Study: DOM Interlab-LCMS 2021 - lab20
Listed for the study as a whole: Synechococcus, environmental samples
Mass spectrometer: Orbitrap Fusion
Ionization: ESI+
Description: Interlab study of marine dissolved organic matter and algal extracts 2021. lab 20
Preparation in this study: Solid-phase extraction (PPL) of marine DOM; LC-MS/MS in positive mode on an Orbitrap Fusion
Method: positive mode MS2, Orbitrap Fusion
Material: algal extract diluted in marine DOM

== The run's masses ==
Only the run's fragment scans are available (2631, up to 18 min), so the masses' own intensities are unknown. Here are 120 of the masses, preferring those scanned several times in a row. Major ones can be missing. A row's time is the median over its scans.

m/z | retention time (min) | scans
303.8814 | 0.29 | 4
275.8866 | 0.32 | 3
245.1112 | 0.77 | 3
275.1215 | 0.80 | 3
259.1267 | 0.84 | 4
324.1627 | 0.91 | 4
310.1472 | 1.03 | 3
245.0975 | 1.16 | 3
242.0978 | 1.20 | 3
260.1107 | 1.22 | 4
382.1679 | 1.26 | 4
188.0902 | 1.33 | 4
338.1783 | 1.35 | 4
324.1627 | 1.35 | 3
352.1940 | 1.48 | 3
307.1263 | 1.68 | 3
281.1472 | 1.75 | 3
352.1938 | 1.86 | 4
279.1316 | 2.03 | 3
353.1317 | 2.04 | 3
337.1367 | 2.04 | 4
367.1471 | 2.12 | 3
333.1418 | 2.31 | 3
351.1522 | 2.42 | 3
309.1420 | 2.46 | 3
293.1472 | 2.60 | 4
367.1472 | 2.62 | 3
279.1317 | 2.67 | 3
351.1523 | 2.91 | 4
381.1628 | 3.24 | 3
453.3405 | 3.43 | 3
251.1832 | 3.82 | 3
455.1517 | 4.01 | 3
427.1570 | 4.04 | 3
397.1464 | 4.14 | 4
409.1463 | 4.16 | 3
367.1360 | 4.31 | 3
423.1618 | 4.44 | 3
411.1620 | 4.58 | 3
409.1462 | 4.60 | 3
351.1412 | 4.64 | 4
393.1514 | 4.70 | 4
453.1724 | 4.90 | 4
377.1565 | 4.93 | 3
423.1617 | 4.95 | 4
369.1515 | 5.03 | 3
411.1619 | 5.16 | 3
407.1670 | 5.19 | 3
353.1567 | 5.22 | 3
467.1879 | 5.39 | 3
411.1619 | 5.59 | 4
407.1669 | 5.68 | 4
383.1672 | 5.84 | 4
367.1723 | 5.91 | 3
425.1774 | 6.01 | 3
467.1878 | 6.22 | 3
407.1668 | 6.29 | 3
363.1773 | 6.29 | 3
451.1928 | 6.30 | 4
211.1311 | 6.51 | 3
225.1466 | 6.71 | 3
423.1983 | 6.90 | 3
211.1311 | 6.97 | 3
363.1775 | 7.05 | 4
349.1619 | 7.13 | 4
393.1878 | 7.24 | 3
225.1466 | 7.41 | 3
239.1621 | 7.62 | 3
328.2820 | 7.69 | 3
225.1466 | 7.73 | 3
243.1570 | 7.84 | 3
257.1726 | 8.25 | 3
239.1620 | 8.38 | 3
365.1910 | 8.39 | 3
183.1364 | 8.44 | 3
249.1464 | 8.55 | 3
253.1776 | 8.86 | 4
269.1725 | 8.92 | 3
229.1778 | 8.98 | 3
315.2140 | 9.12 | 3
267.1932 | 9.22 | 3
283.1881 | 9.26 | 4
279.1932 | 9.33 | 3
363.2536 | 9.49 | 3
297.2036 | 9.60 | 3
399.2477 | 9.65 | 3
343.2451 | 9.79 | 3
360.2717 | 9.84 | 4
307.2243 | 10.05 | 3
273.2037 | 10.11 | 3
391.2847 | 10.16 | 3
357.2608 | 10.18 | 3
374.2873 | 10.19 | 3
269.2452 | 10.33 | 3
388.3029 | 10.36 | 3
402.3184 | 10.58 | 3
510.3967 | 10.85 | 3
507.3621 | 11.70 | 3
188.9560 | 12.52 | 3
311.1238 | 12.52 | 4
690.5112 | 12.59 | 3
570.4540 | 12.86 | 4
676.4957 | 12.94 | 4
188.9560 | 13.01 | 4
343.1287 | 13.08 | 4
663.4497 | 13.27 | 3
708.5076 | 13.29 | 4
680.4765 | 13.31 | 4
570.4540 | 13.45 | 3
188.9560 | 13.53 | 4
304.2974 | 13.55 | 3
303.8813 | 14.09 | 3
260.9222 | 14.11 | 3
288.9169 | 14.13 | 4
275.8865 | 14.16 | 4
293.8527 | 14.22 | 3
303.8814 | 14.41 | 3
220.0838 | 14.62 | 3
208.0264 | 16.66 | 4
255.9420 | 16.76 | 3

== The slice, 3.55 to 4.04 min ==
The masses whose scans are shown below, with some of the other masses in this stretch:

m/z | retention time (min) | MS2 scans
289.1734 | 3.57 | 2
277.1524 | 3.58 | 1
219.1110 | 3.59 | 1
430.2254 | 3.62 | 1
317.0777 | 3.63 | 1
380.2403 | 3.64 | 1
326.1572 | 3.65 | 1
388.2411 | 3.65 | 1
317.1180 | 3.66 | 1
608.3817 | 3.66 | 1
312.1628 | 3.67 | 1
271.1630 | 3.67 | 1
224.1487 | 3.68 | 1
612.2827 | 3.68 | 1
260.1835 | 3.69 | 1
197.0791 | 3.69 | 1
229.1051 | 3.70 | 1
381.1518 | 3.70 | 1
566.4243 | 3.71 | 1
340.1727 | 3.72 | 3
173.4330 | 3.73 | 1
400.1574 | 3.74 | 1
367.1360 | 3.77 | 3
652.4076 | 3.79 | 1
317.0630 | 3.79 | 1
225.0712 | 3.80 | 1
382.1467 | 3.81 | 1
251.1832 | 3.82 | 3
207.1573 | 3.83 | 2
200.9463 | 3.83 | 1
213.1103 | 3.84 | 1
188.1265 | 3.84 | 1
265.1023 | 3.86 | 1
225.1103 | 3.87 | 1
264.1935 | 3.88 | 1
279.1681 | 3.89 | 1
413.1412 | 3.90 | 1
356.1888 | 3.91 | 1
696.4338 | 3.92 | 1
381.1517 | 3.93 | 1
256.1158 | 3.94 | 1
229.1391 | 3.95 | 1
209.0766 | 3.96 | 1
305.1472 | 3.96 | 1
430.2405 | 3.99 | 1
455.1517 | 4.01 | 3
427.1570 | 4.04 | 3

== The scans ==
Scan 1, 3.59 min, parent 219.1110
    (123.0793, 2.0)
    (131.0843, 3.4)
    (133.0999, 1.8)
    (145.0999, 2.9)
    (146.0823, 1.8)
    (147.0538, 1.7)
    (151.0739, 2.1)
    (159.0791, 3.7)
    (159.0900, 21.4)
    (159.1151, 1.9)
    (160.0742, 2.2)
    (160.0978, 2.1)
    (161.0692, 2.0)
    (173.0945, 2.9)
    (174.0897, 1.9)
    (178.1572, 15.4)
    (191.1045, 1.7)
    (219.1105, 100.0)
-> Likely formula C12H14N2O2 ([M+H]+, ion C12H15N2O2+).
Peak assignments:
- m/z 219.1105 C12H15N2O2+ precursor
- m/z 174.0897 C11H12NO+
- m/z 161.0692 C9H9N2O+
- m/z 160.0978 C10H12N2+•
- m/z 160.0742 C10H10NO+
- m/z 159.0900 C10H11N2+
- m/z 159.0791 C11H11O+
- m/z 151.0739 C9H11O2+
- m/z 147.0538 C8H7N2O+
- m/z 145.0999 C11H13+
- m/z 133.0999 C10H13+
- m/z 131.0843 C10H11+
- m/z 123.0793 C8H11O+

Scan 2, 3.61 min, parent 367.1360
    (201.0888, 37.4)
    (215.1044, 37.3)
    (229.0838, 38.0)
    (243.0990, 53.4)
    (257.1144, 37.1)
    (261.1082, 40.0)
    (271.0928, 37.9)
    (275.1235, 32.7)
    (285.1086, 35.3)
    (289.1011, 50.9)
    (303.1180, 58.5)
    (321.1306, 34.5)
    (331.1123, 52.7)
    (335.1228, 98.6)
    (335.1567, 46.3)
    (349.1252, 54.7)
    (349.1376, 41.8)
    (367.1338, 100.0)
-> Likely formula C18H22O8 ([M+H]+, ion C18H23O8+).
Peak assignments:
- m/z 367.1338 C18H23O8+ precursor
- m/z 349.1252 C18H21O7+
- m/z 321.1306 C17H21O6+
- m/z 285.1086 C17H17O4+
- m/z 271.0928 C16H15O4+
- m/z 257.1144 C16H17O3+
- m/z 243.0990 C15H15O3+
- m/z 229.0838 C14H13O3+
- m/z 215.1044 C14H15O2+
- m/z 201.0888 C13H13O2+

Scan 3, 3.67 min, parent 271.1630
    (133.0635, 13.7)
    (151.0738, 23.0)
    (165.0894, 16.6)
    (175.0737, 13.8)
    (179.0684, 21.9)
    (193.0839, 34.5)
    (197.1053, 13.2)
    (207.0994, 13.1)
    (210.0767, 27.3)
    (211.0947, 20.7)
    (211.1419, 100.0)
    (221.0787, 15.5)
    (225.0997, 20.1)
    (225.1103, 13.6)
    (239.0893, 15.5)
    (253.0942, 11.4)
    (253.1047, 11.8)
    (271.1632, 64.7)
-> Best ion formula, uncertain: C13H23N2O4+. This ion alone may not settle the call.
Peak assignments:
- m/z 271.1632 C13H23N2O4+ precursor
- m/z 225.1103 C12H17O4+
- m/z 211.1419 C11H19N2O2+
- m/z 211.0947 C11H15O4+
- m/z 207.0994 C12H15O3+
- m/z 193.0839 C11H13O3+
- m/z 179.0684 C10H11O3+
- m/z 175.0737 C11H11O2+
- m/z 165.0894 C10H13O2+
- m/z 151.0738 C9H11O2+
- m/z 133.0635 C9H9O+

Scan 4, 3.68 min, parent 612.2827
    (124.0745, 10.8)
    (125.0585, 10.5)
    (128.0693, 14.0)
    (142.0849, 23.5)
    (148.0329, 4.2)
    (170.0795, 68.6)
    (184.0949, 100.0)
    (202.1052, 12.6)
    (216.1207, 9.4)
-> Best ion formula, uncertain: C26H46NO15+.
Peak assignments:
- m/z 216.1207 C10H18NO4+
- m/z 202.1052 C9H16NO4+
- m/z 184.0949 C9H14NO3+
- m/z 170.0795 C8H12NO3+
- m/z 142.0849 C7H12NO2+
- m/z 128.0693 C6H10NO2+
- m/z 125.0585 C7H9O2+
- m/z 124.0745 C7H10NO+

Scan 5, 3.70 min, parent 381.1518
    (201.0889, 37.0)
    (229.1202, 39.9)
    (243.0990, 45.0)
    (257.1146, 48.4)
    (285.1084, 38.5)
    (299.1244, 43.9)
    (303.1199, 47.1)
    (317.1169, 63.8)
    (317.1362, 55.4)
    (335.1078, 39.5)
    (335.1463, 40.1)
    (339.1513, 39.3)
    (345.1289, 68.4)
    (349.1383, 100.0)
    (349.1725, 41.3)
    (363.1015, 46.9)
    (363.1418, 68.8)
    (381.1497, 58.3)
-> Likely formula C19H24O8 ([M+H]+, ion C19H25O8+).
Peak assignments:
- m/z 381.1497 C19H25O8+ precursor
- m/z 345.1289 C19H21O6+
- m/z 335.1463 C18H23O6+
- m/z 303.1199 C17H19O5+
- m/z 299.1244 C18H19O4+
- m/z 285.1084 C17H17O4+
- m/z 257.1146 C16H17O3+
- m/z 243.0990 C15H15O3+
- m/z 229.1202 C15H17O2+
- m/z 201.0889 C13H13O2+

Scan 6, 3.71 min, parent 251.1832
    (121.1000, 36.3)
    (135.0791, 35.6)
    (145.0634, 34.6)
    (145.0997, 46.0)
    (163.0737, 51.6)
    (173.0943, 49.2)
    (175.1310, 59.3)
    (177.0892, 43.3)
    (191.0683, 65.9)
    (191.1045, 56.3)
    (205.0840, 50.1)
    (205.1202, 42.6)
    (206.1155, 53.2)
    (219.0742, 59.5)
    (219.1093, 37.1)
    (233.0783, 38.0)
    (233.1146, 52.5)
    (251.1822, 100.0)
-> Best ion formula, uncertain: C12H27O5+. This spectrum alone may not be enough to confirm it.

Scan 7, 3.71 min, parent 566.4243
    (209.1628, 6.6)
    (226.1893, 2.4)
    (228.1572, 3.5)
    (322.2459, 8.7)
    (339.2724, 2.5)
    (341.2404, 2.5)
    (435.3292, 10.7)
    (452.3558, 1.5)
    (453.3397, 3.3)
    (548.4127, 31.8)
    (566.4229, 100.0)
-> Likely formula C30H55N5O5 ([M+H]+, ion C30H56N5O5+).
Peak assignments:
- m/z 566.4229 C30H56N5O5+ precursor
- m/z 548.4127 C30H54N5O4+
- m/z 453.3397 C24H45N4O4+
- m/z 452.3558 C24H46N5O3+
- m/z 435.3292 C24H43N4O3+
- m/z 341.2404 C18H33N2O4+
- m/z 339.2724 C18H35N4O2+
- m/z 322.2459 C18H32N3O2+
- m/z 228.1572 C12H22NO3+
- m/z 226.1893 C12H24N3O+
- m/z 209.1628 C12H21N2O+
Chance of each structure for C30H55N5O5 [M+H]+:
- O=C1CCCCCNC(=O)CCCCCNC(=O)CCCCCNC(=O)CCCCCNC(=O)CCCCCN1 45%
- not listed 55%

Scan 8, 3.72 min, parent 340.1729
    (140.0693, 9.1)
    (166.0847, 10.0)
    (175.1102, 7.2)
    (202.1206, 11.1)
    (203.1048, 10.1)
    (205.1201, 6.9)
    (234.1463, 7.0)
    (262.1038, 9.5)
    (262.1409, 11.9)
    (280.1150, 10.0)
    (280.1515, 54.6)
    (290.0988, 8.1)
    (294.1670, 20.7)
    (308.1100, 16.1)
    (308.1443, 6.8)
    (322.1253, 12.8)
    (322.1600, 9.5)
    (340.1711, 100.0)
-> Likely formula C17H25NO6 ([M+H]+, ion C17H26NO6+).
Peak assignments:
- m/z 340.1711 C17H26NO6+ precursor
- m/z 294.1670 C16H24NO4+
- m/z 280.1515 C15H22NO4+
- m/z 280.1150 C14H18NO5+
- m/z 262.1409 C15H20NO3+
- m/z 262.1038 C14H16NO4+
- m/z 234.1463 C14H20NO2+
- m/z 205.1201 C13H17O2+
- m/z 203.1048 C13H15O2+
- m/z 202.1206 C13H16NO+
- m/z 175.1102 C12H15O+
- m/z 166.0847 C9H12NO2+
- m/z 140.0693 C7H10NO2+

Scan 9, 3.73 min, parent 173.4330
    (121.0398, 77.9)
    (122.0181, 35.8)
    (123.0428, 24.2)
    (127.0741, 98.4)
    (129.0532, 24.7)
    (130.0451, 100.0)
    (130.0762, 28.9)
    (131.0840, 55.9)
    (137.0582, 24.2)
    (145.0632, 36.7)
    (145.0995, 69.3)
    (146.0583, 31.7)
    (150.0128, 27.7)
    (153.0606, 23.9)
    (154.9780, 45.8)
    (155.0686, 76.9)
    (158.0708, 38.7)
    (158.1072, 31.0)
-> No confident match or formula.

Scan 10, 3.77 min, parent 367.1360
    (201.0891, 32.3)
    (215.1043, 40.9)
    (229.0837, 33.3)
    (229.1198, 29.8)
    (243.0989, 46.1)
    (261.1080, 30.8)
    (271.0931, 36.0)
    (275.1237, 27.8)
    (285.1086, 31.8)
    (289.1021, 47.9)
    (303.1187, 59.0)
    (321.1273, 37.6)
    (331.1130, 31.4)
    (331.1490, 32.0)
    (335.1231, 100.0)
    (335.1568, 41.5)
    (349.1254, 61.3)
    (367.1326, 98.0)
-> Likely formula C18H22O8 ([M+H]+, ion C18H23O8+).
Peak assignments:
- m/z 367.1326 C18H23O8+ precursor
- m/z 349.1254 C18H21O7+
- m/z 285.1086 C17H17O4+
- m/z 271.0931 C16H15O4+
- m/z 243.0989 C15H15O3+
- m/z 229.1198 C15H17O2+
- m/z 229.0837 C14H13O3+
- m/z 215.1043 C14H15O2+
- m/z 201.0891 C13H13O2+

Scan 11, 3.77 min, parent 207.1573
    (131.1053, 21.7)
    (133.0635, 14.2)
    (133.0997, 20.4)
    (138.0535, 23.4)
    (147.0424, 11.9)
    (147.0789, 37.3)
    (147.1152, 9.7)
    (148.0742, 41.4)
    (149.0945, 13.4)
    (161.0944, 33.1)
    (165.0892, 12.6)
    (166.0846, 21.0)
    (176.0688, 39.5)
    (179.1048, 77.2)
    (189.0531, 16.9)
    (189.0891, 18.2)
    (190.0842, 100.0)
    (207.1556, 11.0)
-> Best ion formula, uncertain: C10H23O4+. This spectrum alone may not be enough to confirm it. Some main peaks are unassigned, so the spectrum may be mixed.

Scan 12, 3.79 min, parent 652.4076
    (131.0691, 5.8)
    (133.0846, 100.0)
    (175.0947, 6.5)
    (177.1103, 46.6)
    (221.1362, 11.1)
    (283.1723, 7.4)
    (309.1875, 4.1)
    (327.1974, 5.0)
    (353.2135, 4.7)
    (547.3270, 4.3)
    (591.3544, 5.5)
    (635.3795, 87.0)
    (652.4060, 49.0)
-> [M+NH4]+ of C28H58O15, probably HO-PEG14-OH, OCCOCCOCCOCCOCCOCCOCCOCCOCCOCCOCCOCCOCCOCCO.
Peak assignments:
- m/z 652.4060 C28H62NO15+ precursor
- m/z 635.3795 C28H59O15+
- m/z 591.3544 C26H55O14+ (piece *OCCOCCOCCOCCOCCOCCOCCOCCOCCOCCOCCOCCOCCO)
- m/z 547.3270 C24H51O13+ (piece *OCCOCCOCCOCCOCCOCCOCCOCCOCCOCCOCCOCCO)
- m/z 353.2135 C16H33O8+ (piece *CCOCCOCCOCCOCCOCCOCCOCCO)
- m/z 327.1974 C14H31O8+ (piece *OCCOCCOCCOCCOCCOCCOCCO)
- m/z 309.1875 C14H29O7+ (piece *CCOCCOCCOCCOCCOCCOCCO)
- m/z 283.1723 C12H27O7+ (piece *OCCOCCOCCOCCOCCOCCO)
- m/z 221.1362 C10H21O5+ (piece *CCOCCOCCOCCOCCO)
- m/z 177.1103 C8H17O4+ (piece *CCOCCOCCOCCO)
- m/z 175.0947 C8H15O4+
- m/z 133.0846 C6H13O3+ (piece *CCOCCOCCO)
- m/z 131.0691 C6H11O3+
Chance of each structure for C28H58O15 [M+NH4]+:
- HO-PEG14-OH, OCCOCCOCCOCCOCCOCCOCCOCCOCCOCCOCCOCCOCCOCCO 78%
- not listed 22%

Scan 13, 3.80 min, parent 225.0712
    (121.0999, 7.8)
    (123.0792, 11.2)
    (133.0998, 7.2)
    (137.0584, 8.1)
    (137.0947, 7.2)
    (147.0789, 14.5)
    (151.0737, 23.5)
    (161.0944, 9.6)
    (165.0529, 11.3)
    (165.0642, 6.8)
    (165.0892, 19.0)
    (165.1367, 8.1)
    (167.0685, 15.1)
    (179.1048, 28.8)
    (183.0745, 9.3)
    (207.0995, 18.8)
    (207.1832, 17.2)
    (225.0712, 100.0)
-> Best ion formula, uncertain: C9H14NaO5+. This spectrum alone may not be enough to confirm it.

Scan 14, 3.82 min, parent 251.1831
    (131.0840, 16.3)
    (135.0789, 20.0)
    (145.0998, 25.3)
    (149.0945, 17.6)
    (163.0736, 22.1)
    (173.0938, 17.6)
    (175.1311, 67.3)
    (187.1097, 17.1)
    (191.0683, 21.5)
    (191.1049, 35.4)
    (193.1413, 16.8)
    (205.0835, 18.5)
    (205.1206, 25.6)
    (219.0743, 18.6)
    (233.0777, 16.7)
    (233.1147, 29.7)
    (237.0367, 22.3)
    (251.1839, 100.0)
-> Best ion formula, uncertain: C12H27O5+. This spectrum alone may not be enough to confirm it. Some main peaks are unassigned, so the spectrum may be mixed.

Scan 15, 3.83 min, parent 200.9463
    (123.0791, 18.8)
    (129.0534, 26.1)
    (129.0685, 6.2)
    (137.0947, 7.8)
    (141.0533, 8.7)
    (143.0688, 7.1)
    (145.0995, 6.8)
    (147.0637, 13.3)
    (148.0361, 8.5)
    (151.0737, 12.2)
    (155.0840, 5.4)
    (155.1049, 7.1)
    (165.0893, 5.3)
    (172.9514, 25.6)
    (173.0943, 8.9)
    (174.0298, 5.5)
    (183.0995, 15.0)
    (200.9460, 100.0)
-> Mass differences fit CO to 172.9514.

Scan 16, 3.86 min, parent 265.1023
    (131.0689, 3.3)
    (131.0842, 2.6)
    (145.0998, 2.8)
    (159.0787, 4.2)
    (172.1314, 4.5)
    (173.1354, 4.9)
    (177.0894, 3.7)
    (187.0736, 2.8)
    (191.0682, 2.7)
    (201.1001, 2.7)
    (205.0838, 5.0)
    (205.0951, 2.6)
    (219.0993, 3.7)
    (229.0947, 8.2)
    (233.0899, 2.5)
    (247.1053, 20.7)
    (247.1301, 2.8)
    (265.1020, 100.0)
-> Ion formula C12H18NaO5+; adduct and structure open. This ion alone may not settle the call.

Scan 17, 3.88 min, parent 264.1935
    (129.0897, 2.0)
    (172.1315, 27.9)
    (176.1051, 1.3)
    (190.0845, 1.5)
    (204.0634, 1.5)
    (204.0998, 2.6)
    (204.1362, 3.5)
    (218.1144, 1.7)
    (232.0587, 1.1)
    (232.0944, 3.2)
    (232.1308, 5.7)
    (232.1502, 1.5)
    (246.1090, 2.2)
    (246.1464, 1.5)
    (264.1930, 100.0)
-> Likely formula C16H25NO2 ([M+H]+, ion C16H26NO2+).
Peak assignments:
- m/z 264.1930 C16H26NO2+ precursor
- m/z 204.1362 C13H18NO+
- m/z 176.1051 C11H14NO+
- m/z 172.1315 C9H18NO2+
- m/z 129.0897 C7H13O2+

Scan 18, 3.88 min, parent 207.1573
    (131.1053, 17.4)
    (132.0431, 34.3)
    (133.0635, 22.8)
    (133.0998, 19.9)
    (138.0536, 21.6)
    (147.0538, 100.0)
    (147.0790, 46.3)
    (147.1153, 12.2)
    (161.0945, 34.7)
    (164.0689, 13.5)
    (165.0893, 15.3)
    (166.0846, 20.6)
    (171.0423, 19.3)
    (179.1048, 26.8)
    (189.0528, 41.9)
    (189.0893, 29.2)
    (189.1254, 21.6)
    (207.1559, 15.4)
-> Best ion formula, uncertain: C10H23O4+. This spectrum alone may not be enough to confirm it. Some main peaks are unassigned, so the spectrum may be mixed.

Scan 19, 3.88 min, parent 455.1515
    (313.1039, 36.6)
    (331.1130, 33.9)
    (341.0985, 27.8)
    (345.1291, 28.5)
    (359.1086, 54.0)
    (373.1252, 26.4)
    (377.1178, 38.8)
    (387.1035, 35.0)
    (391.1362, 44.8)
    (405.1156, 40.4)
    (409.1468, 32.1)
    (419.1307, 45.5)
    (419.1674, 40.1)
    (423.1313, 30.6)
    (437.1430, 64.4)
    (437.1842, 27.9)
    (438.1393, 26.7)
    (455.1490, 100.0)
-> Best ion formula, uncertain: C21H27O11+.

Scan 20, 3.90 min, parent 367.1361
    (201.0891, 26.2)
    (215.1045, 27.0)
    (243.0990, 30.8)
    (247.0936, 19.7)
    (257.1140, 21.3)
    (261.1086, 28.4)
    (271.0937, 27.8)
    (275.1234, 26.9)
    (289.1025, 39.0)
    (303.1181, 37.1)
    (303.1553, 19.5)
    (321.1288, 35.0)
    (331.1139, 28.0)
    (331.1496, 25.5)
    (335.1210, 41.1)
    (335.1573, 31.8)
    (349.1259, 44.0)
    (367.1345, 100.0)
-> Likely formula C18H22O8 ([M+H]+, ion C18H23O8+).
Peak assignments:
- m/z 367.1345 C18H23O8+ precursor
- m/z 331.1139 C18H19O6+
- m/z 271.0937 C16H15O4+
- m/z 261.1086 C15H17O4+
- m/z 257.1140 C16H17O3+
- m/z 247.0936 C14H15O4+
- m/z 243.0990 C15H15O3+
- m/z 215.1045 C14H15O2+
- m/z 201.0891 C13H13O2+

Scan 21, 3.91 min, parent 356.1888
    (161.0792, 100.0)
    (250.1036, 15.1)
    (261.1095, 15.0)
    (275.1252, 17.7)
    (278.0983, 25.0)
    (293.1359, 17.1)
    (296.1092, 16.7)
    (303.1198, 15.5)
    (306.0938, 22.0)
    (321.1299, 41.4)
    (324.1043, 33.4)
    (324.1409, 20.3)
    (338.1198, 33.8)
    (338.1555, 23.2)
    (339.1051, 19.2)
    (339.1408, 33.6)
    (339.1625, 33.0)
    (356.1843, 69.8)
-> Mass differences fit NH3 to 339.1625. By mass alone: 161.0792 C7H13O4+.

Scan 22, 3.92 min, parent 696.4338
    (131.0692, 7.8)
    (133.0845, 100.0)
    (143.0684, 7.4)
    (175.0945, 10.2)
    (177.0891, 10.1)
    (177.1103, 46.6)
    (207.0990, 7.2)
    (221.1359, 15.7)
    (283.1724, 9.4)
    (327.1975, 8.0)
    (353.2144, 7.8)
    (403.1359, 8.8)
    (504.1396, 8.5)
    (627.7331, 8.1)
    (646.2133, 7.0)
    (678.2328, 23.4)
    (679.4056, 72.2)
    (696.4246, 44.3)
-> Tentatively HO-PEG15-OH, OCCOCCOCCOCCOCCOCCOCCOCCOCCOCCOCCOCCOCCOCCOCCO (C30H62O16, [M+NH4]+). Likely class: Organooxygen compounds. A better scan would help confirm this.
Peak assignments:
- m/z 696.4246 C30H66NO16+ precursor
- m/z 679.4056 C30H63O16+
- m/z 353.2144 C16H33O8+
- m/z 327.1975 C14H31O8+
- m/z 283.1724 C12H27O7+
- m/z 221.1359 C10H21O5+
- m/z 207.0990 C12H15O3+
- m/z 177.1103 C8H17O4+
- m/z 177.0891 C11H13O2+
- m/z 175.0945 C8H15O4+
- m/z 143.0684 C7H11O3+
- m/z 133.0845 C6H13O3+
- m/z 131.0692 C6H11O3+
Chance of each structure for C30H62O16 [M+NH4]+:
- HO-PEG15-OH, OCCOCCOCCOCCOCCOCCOCCOCCOCCOCCOCCOCCOCCOCCOCCO 65%
- not listed 35%

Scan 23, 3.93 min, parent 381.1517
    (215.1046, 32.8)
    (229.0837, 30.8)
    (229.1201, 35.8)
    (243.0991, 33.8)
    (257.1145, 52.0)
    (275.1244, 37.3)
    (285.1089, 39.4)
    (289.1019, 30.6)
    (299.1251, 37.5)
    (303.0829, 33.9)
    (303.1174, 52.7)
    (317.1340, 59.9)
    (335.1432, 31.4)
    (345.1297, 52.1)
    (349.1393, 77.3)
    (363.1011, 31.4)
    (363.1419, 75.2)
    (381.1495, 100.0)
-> Likely formula C19H24O8 ([M+H]+, ion C19H25O8+). A better scan would help confirm this.
Peak assignments:
- m/z 381.1495 C19H25O8+ precursor
- m/z 345.1297 C19H21O6+
- m/z 303.0829 C16H15O6+
- m/z 299.1251 C18H19O4+
- m/z 285.1089 C17H17O4+
- m/z 275.1244 C16H19O4+
- m/z 257.1145 C16H17O3+
- m/z 243.0991 C15H15O3+
- m/z 229.1201 C15H17O2+
- m/z 229.0837 C14H13O3+
- m/z 215.1046 C14H15O2+

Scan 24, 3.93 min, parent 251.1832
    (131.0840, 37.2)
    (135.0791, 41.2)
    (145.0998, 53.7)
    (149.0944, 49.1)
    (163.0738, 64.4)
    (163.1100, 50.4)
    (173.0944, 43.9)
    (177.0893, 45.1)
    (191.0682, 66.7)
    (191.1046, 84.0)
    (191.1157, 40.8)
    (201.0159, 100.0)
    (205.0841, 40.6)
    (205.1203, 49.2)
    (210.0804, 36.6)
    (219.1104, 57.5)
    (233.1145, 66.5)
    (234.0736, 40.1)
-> Best ion formula, uncertain: C12H27O5+. This spectrum alone may not be enough to confirm it. Some main peaks are unassigned, so the spectrum may be mixed.

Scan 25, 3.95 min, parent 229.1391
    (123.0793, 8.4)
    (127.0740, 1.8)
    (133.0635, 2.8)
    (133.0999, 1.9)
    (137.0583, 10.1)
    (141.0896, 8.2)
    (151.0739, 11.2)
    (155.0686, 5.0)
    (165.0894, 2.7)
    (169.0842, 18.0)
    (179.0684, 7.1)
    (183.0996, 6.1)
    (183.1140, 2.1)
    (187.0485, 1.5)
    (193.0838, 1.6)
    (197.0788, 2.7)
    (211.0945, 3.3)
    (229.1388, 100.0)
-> By mass alone: 169.0842 C9H13O3+, 155.0686 C8H11O3+.

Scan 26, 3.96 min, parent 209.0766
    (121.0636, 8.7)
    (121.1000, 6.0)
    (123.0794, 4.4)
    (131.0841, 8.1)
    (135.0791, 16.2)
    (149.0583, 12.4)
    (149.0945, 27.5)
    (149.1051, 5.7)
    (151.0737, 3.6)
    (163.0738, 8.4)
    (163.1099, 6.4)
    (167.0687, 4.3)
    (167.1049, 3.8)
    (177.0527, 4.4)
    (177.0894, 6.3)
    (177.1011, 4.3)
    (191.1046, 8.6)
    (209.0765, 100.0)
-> Best ion formula, uncertain: C9H14NaO4+. This ion alone may not settle the call.

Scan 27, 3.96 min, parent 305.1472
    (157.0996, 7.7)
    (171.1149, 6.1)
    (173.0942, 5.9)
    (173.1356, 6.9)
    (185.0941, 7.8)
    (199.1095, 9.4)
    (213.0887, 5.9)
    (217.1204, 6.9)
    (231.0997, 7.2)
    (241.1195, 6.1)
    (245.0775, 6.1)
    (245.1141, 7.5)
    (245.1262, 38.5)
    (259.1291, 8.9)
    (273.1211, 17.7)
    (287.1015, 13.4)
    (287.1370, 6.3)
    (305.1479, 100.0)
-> Best ion formula, uncertain: C16H21N2O4+.
Peak assignments:
- m/z 305.1479 C16H21N2O4+ precursor
- m/z 287.1370 C16H19N2O3+
- m/z 273.1211 C15H17N2O3+
- m/z 245.1262 C14H17N2O2+
- m/z 245.1141 C15H17O3+
- m/z 245.0775 C14H13O4+
- m/z 231.0997 C14H15O3+
- m/z 217.1204 C14H17O2+
- m/z 213.0887 C14H13O2+
- m/z 199.1095 C14H15O+
- m/z 185.0941 C13H13O+
- m/z 173.0942 C12H13O+
- m/z 171.1149 C13H15+
- m/z 157.0996 C12H13+

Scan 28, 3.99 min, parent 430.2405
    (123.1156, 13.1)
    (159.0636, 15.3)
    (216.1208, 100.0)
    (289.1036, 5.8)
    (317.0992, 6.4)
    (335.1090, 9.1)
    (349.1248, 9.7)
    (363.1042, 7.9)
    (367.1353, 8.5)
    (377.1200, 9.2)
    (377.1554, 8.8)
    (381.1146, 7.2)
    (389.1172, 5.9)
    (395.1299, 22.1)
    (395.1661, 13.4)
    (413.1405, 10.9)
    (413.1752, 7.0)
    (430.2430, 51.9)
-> By mass alone: 159.0636 C7H11O4+, 123.1156 C9H15+.

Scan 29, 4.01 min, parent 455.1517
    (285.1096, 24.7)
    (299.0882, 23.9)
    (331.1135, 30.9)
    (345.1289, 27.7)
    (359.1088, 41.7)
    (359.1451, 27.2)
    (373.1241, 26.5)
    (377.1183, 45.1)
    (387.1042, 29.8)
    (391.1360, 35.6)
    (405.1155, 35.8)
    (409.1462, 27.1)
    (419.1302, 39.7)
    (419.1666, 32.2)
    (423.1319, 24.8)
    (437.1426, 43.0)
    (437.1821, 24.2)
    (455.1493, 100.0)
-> Likely formula C21H26O11 ([M+H]+, ion C21H27O11+).
Peak assignments:
- m/z 455.1493 C21H27O11+ precursor
- m/z 419.1302 C21H23O9+
- m/z 409.1462 C20H25O9+
- m/z 387.1042 C20H19O8+
- m/z 377.1183 C19H21O8+
- m/z 373.1241 C20H21O7+
- m/z 359.1451 C20H23O6+
- m/z 359.1088 C19H19O7+
- m/z 345.1289 C19H21O6+
- m/z 331.1135 C18H19O6+
- m/z 285.1096 C17H17O4+

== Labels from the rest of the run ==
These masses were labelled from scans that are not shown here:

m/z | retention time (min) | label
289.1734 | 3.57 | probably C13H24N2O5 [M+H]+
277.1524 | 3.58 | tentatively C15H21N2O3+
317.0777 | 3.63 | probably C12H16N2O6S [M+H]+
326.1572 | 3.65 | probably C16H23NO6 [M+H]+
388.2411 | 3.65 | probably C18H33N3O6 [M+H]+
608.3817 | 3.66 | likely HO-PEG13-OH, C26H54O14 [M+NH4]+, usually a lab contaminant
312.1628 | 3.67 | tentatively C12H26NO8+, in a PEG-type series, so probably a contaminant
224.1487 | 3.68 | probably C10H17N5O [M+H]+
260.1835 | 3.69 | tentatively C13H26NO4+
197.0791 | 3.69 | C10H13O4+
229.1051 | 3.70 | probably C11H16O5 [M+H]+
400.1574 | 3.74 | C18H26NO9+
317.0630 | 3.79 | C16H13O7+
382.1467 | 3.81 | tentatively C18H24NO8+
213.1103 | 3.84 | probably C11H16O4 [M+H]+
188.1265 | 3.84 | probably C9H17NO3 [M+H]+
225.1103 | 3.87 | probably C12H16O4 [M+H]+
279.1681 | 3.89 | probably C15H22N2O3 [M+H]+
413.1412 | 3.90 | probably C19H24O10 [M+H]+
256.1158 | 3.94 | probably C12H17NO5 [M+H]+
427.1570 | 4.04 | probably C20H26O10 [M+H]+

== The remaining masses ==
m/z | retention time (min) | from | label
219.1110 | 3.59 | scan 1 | probably C12H14N2O2 [M+H]+
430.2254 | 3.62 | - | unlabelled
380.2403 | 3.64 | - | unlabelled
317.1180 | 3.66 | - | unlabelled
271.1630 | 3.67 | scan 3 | tentatively C13H23N2O4+
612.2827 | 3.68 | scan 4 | tentatively C26H46NO15+
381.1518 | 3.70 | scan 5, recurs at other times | probably C19H24O8 [M+H]+ (perhaps background, or a peak's tail)
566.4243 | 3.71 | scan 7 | probably C30H55N5O5 [M+H]+
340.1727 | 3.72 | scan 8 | probably C17H25NO6 [M+H]+
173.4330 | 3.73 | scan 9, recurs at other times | unlabelled (perhaps background, or a peak's tail)
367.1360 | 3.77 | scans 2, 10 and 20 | probably C18H22O8 [M+H]+
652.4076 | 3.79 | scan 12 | likely HO-PEG14-OH, C28H58O15 [M+NH4]+, usually a lab contaminant
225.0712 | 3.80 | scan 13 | tentatively C9H14NaO5+
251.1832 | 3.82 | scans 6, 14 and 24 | tentatively C12H27O5+
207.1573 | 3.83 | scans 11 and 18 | tentatively C10H23O4+ (the spectrum may be mixed)
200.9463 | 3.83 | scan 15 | unlabelled
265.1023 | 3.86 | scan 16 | probably C12H18NaO5+
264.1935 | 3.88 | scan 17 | probably C16H25NO2 [M+H]+
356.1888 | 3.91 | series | likely a PEG-type polymer or detergent, one of a series with steps of C2H4O
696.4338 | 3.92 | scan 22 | tentatively HO-PEG15-OH, C30H62O16 [M+NH4]+, usually a lab contaminant
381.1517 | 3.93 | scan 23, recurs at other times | probably C19H24O8 [M+H]+ (perhaps background, or a peak's tail)
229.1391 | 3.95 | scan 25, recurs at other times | unlabelled (perhaps background, or a peak's tail)
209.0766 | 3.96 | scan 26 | tentatively C9H14NaO4+
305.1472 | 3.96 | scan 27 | tentatively C16H21N2O4+
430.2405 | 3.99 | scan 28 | unlabelled
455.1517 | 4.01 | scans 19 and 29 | probably C21H26O11 [M+H]+